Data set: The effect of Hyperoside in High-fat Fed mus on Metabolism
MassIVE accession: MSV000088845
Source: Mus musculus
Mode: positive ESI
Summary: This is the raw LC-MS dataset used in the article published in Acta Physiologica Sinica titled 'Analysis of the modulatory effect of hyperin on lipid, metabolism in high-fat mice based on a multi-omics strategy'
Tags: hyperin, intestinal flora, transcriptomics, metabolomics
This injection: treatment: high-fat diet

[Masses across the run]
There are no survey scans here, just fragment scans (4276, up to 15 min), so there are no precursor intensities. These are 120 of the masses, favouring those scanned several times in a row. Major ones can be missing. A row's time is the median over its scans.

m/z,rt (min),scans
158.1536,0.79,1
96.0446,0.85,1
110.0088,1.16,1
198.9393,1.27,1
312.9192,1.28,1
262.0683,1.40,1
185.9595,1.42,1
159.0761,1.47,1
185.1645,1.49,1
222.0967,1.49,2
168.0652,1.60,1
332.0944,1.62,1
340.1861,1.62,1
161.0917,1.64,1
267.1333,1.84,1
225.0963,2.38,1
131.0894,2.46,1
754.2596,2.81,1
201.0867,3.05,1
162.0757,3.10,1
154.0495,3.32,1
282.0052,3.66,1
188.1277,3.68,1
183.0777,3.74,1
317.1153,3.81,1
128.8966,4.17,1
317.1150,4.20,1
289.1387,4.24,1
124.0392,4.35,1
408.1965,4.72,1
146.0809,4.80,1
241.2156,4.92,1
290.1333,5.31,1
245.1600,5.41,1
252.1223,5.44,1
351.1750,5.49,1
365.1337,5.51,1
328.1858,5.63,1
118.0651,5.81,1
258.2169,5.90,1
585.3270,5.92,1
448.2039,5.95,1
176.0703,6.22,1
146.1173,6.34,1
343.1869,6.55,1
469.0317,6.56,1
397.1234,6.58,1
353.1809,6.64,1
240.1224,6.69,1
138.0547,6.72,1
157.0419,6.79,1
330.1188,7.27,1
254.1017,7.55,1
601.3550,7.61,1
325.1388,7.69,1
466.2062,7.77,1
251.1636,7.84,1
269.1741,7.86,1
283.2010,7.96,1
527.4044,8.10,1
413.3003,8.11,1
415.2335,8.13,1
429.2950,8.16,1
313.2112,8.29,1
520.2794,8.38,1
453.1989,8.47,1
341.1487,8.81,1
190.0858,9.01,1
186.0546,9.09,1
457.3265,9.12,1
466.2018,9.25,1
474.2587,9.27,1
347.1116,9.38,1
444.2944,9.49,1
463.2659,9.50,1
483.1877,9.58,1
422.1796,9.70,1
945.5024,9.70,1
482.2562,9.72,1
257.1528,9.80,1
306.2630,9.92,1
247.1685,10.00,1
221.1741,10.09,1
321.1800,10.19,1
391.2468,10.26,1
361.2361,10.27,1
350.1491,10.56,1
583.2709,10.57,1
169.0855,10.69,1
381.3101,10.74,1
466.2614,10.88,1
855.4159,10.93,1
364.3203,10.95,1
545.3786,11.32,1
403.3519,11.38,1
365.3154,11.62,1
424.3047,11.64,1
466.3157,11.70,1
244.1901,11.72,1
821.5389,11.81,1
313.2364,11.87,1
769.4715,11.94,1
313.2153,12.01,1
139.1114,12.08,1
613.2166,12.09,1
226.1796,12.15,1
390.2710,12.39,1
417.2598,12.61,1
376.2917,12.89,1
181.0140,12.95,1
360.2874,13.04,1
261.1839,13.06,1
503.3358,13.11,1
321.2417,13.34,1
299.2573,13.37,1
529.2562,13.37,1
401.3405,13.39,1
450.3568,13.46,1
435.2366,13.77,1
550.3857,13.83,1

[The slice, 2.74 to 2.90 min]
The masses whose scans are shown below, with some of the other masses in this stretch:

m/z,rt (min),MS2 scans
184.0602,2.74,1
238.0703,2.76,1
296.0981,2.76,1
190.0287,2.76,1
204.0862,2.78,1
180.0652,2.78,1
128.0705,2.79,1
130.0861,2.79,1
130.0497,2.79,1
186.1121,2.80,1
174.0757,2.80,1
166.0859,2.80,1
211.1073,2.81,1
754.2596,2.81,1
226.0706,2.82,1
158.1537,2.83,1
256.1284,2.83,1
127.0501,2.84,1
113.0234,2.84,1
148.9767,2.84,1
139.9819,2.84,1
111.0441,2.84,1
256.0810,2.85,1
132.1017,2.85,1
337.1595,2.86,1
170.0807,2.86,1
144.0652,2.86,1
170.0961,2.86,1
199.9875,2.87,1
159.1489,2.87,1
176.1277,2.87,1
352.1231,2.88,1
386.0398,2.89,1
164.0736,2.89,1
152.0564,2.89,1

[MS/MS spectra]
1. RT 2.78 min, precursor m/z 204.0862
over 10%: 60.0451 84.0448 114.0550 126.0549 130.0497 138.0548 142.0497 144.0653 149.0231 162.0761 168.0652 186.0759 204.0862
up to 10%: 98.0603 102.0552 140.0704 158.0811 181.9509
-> Fragments: 186.0759 C8H12NO4+, 142.0497 C6H8NO3+, 138.0548 C7H8NO2+, 126.0549 C6H8NO2+, 84.0448 C4H6NO+, 60.0451 C2H6NO+. The ion is C8H14NO5+. Estimated probability 1.00.

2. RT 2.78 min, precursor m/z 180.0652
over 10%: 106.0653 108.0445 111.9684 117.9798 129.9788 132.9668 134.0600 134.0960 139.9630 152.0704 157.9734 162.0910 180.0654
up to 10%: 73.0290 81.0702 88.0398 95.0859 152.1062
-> Mass differences fit CO to 152.0704, CH2O2 to 134.0600, C2H2O3 to 106.0653. Peaks explained: 152.0704 C8H10NO2+, 134.0600 C8H8NO+, 108.0445 C6H6NO+, 106.0653 C7H8N+, 81.0702 C6H9+, 73.0290 C3H5O2+. Likely formula C9H9NO3 ([M+H]+, ion C9H10NO3+). Estimated probability 0.71.
Structure candidates for C9H9NO3 [M+H]+, most likely first: Hippuric acid, O=C(O)CNC(=O)c1ccccc1 (6%); CC1C(=O)OCc2ccc(C=O)n21 (6%); N-(3,4-dihydroxyphenyl)prop-2-enamide, C=CC(=O)Nc1ccc(O)c(O)c1 (4%); something else (84%)

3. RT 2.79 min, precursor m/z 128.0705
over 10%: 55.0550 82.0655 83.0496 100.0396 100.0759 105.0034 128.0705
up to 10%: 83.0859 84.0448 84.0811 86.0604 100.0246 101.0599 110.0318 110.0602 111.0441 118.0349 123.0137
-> Peaks explained: 100.0759 C5H10NO+, 82.0655 C5H8N+, 55.0550 C4H7+. The ion is C6H10NO2+. Estimated probability 1.00. Likely class: Carboxylic acids and derivatives.

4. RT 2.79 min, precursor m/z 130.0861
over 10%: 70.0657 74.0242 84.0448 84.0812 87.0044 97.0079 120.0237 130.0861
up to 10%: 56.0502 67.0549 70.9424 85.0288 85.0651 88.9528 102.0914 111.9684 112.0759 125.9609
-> Fragment formulas: 84.0812 C5H10N+, 84.0448 C4H6NO+, 74.0242 C2H4NO2+, 70.0657 C4H8N+. The ion is C6H12NO2+. Estimated probability 1.00.
Structure candidates for C6H11NO2 [M+H]+, most likely first: Pipecolic acid, O=C(O)C1CCCCN1 (14%); 2-iminohexanoic acid, CCCCC(=N)C(=O)O (4%); 2-imino-3-methylpentanoic acid, CCC(C)C(=N)C(=O)O (3%); something else (79%)

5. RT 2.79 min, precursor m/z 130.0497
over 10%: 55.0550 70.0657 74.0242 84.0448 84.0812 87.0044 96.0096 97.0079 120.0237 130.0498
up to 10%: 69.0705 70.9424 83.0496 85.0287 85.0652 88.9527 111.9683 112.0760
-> Mass differences fit CH2O2 to 84.0448. Assigned ions: 85.0287 C4H5O2+, 84.0448 C4H6NO+, 74.0242 C2H4NO2+, 55.0550 C4H7+. The ion is C5H8NO3+.

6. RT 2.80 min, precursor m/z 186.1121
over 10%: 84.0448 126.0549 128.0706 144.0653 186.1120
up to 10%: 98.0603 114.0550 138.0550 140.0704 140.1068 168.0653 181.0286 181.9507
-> Assigned product ions: 128.0706 C6H10NO2+, 126.0549 C6H8NO2+. The ion is C9H16NO3+. Estimated probability 1.00. Likely class: Carboxylic acids and derivatives.

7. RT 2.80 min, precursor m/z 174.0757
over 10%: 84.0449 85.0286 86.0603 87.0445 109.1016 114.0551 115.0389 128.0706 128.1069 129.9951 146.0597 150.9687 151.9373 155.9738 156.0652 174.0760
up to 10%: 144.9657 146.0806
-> Fragment formulas: 156.0652 C7H10NO3+, 128.0706 C6H10NO2+, 114.0551 C5H8NO2+. The ion is C7H12NO4+. Estimated probability 1.00.

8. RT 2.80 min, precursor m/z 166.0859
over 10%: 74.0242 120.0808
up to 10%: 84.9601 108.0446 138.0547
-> Assigned ions: 138.0547 C7H8NO2+, 120.0808 C8H10N+, 74.0242 C2H4NO2+. The ion is C9H12NO2+. Estimated probability 1.00.

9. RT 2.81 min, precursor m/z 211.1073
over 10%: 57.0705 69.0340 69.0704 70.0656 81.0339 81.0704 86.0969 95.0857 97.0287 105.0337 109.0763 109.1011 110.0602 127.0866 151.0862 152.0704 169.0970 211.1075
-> Mass differences fit C2H2O to 169.0970, C2H4O2 to 151.0862. Assigned product ions: 169.0970 C8H13N2O2+, 110.0602 C6H8NO+. Ion formula probably C10H15N2O3+. Estimated probability 0.80.

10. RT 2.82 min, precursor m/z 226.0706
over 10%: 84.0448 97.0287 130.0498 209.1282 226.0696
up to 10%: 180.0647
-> Fragments: 180.0647 C9H10NO3+, 130.0498 C5H8NO3+, 97.0287 C5H5O2+, 84.0448 C4H6NO+. The ion is C10H12NO5+. Estimated probability 1.00. Likely class: Carboxylic acids and derivatives.

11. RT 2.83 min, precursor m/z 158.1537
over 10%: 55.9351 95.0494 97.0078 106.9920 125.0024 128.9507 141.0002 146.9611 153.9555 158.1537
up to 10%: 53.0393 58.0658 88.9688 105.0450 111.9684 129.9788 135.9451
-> Assigned product ions: 58.0658 C3H8N+, 53.0393 C4H5+. Ion formula probably C9H20NO+. Some main peaks are unassigned, so the spectrum may be mixed.

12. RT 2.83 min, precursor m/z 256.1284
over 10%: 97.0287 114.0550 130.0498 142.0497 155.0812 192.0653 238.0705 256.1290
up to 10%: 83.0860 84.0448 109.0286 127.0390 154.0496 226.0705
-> Assigned product ions: 155.0812 C7H11N2O2+, 114.0550 C5H8NO2+, 97.0287 C5H5O2+. Ion formula probably C11H18N3O4+. Estimated probability 0.59.

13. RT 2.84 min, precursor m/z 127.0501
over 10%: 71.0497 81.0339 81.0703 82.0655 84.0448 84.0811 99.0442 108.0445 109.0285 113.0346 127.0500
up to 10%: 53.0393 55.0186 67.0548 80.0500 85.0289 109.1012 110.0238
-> Mass differences fit HNCO to 84.0448. Fragment formulas: 113.0346 C4H5N2O2+, 84.0448 C4H6NO+, 71.0497 C4H7O+, 53.0393 C4H5+. Likely formula C5H6N2O2 ([M+H]+, ion C5H7N2O2+).

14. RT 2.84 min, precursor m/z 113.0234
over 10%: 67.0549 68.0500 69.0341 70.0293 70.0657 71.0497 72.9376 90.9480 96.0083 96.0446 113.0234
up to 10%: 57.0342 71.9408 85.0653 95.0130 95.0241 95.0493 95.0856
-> Mass differences fit CO2 to 69.0341. Low-mass fragments fit 95.0130 C5H3O2+.

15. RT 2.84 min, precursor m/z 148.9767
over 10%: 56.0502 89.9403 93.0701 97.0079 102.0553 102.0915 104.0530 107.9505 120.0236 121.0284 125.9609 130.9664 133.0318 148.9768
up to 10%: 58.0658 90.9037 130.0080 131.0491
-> Reads as iron adduct ion (FeC2H7NO3+). Estimated probability 0.97.

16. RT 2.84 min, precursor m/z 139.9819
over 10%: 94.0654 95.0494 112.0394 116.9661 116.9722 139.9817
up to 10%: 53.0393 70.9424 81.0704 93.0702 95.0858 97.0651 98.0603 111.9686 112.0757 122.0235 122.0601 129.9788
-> No confident match or formula.

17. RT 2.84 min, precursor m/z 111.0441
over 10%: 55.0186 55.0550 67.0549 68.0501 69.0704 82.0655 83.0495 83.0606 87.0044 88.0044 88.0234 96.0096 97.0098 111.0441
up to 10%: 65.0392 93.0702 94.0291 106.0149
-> Mass differences fit CO to 83.0495, CO2 to 67.0549. Fragment formulas: 83.0495 C5H7O+, 67.0549 C5H7+, 65.0392 C5H5+, 55.0550 C4H7+, 55.0186 C3H3O+. The ion is C6H7O2+. Possibly formed in the source.

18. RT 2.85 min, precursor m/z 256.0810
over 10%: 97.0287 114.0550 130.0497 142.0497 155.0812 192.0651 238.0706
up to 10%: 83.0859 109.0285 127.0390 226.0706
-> Fragment formulas: 114.0550 C5H8NO2+, 97.0287 C5H5O2+. The ion is C11H14NO6+. Estimated probability 0.99. Likely class: Carboxylic acids and derivatives.

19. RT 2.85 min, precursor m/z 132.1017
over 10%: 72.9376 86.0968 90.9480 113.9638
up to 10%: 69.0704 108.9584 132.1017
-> Fragment formulas: 86.0968 C5H12N+, 69.0704 C5H9+. Likely formula C6H13NO2 ([M+H]+, ion C6H14NO2+). Estimated probability 0.96. Likely class: Carboxylic acids and derivatives.
Structure candidates for C6H13NO2 [M+H]+, most likely first: Isoleucine, CCC(C)C(N)C(=O)O (30%); Leucine, CC(C)CC(N)C(=O)O (6%); something else (64%)

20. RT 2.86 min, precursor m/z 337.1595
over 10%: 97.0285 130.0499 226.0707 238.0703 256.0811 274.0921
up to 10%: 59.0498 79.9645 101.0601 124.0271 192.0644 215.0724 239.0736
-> Low-mass fragments fit 130.0499 C5H8NO3+, 101.0601 C5H9O2+, 97.0285 C5H5O2+.

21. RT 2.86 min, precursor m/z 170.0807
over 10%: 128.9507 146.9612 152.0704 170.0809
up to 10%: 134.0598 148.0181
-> Mass differences fit H2O to 152.0704. Likely formula C8H11NO3 ([M+H]+, ion C8H12NO3+). Estimated probability 0.83.
Structure candidates for C8H11NO3 [M+H]+, most likely first: Norepinephrine, NCC(O)c1ccc(O)c(O)c1 (34%); pyridoxine, Cc1ncc(CO)c(CO)c1O (5%); something else (61%)

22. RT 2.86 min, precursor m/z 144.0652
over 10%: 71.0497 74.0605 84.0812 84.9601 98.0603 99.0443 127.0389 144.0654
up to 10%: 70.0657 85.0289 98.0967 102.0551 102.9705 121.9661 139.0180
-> Mass differences fit NH3 to 127.0389, CH3NO to 99.0443, CH2O2 to 98.0603. Likely formula C6H9NO3 ([M+H]+, ion C6H10NO3+). Estimated probability 0.70.

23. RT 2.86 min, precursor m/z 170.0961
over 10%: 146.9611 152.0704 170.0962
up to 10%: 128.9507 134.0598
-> Ion formula probably C12H12N+. This spectrum alone may not be enough to confirm it. Some main peaks are unassigned, so the spectrum may be mixed.

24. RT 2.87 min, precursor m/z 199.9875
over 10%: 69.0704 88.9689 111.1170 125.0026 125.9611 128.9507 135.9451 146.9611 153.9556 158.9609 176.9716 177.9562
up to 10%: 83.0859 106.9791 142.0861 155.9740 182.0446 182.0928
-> Reads as inorganic or metal-containing ion. Estimated probability 0.80.

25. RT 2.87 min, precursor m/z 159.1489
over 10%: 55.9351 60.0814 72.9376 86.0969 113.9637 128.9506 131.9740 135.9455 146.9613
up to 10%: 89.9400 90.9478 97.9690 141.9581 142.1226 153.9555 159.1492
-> Fragments: 86.0969 C5H12N+, 60.0814 C3H10N+. The ion is C8H19N2O+. Some main peaks are unassigned, so the spectrum may be mixed.

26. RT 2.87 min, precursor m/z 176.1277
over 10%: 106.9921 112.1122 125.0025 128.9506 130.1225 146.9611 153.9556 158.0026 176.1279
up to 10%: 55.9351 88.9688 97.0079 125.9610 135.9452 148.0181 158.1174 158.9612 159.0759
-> Mass differences fit CH2O2 to 130.1225, CH2O2 + H2O to 112.1122. Peaks explained: 158.1174 C8H16NO2+, 130.1225 C7H16NO+, 112.1122 C7H14N+. Likely formula C8H17NO3 ([M+H]+, ion C8H18NO3+). Some main peaks are unassigned, so the spectrum may be mixed.

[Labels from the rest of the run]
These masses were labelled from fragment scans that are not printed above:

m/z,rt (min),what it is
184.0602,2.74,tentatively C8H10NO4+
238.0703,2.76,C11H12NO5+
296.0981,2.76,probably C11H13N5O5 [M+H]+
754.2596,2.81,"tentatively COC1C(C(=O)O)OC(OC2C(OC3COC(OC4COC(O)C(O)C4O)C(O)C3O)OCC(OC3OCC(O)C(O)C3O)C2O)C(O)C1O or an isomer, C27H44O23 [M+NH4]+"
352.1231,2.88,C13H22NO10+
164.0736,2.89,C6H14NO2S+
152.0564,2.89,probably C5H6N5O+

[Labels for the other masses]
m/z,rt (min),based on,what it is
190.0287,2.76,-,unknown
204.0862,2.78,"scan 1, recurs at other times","C8H14NO5+ (perhaps background, or a peak's tail)"
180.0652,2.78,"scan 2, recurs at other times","probably C9H9NO3 [M+H]+ (perhaps background, or a peak's tail)"
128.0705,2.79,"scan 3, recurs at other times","C6H10NO2+ (perhaps background, or a peak's tail)"
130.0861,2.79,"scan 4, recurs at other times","C6H12NO2+ (perhaps background, or a peak's tail)"
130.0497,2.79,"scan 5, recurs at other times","probably C5H8NO3+ (perhaps background, or a peak's tail)"
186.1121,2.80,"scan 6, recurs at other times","C9H16NO3+ (perhaps background, or a peak's tail)"
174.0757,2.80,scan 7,C7H12NO4+
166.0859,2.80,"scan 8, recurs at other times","C9H12NO2+ (perhaps background, or a peak's tail)"
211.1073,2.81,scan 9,tentatively C10H15N2O3+
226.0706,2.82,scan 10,C10H12NO5+
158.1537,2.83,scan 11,tentatively C9H20NO+ (the spectrum may be mixed)
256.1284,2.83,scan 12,tentatively C11H18N3O4+
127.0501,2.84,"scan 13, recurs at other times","probably C5H6N2O2 [M+H]+ (perhaps background, or a peak's tail)"
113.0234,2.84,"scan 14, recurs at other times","unknown (perhaps background, or a peak's tail)"
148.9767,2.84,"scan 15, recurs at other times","probably an iron adduct ion (perhaps background, or a peak's tail)"
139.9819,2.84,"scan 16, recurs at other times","unknown (perhaps background, or a peak's tail)"
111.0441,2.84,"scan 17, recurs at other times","probably C6H7O2+ (perhaps background, or a peak's tail)"
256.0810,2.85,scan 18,C11H14NO6+
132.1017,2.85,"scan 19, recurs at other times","probably C6H13NO2 [M+H]+ (perhaps background, or a peak's tail)"
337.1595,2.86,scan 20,unknown
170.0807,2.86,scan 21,probably C8H11NO3 [M+H]+
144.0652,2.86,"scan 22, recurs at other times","probably C6H9NO3 [M+H]+ (perhaps background, or a peak's tail)"
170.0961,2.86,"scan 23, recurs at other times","tentatively C12H12N+ (the spectrum may be mixed) (perhaps background, or a peak's tail)"
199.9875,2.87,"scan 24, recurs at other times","probably an inorganic or metal-containing ion (perhaps background, or a peak's tail)"
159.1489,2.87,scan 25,probably C8H19N2O+ (the spectrum may be mixed)
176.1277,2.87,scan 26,probably C8H17NO3 [M+H]+ (the spectrum may be mixed)
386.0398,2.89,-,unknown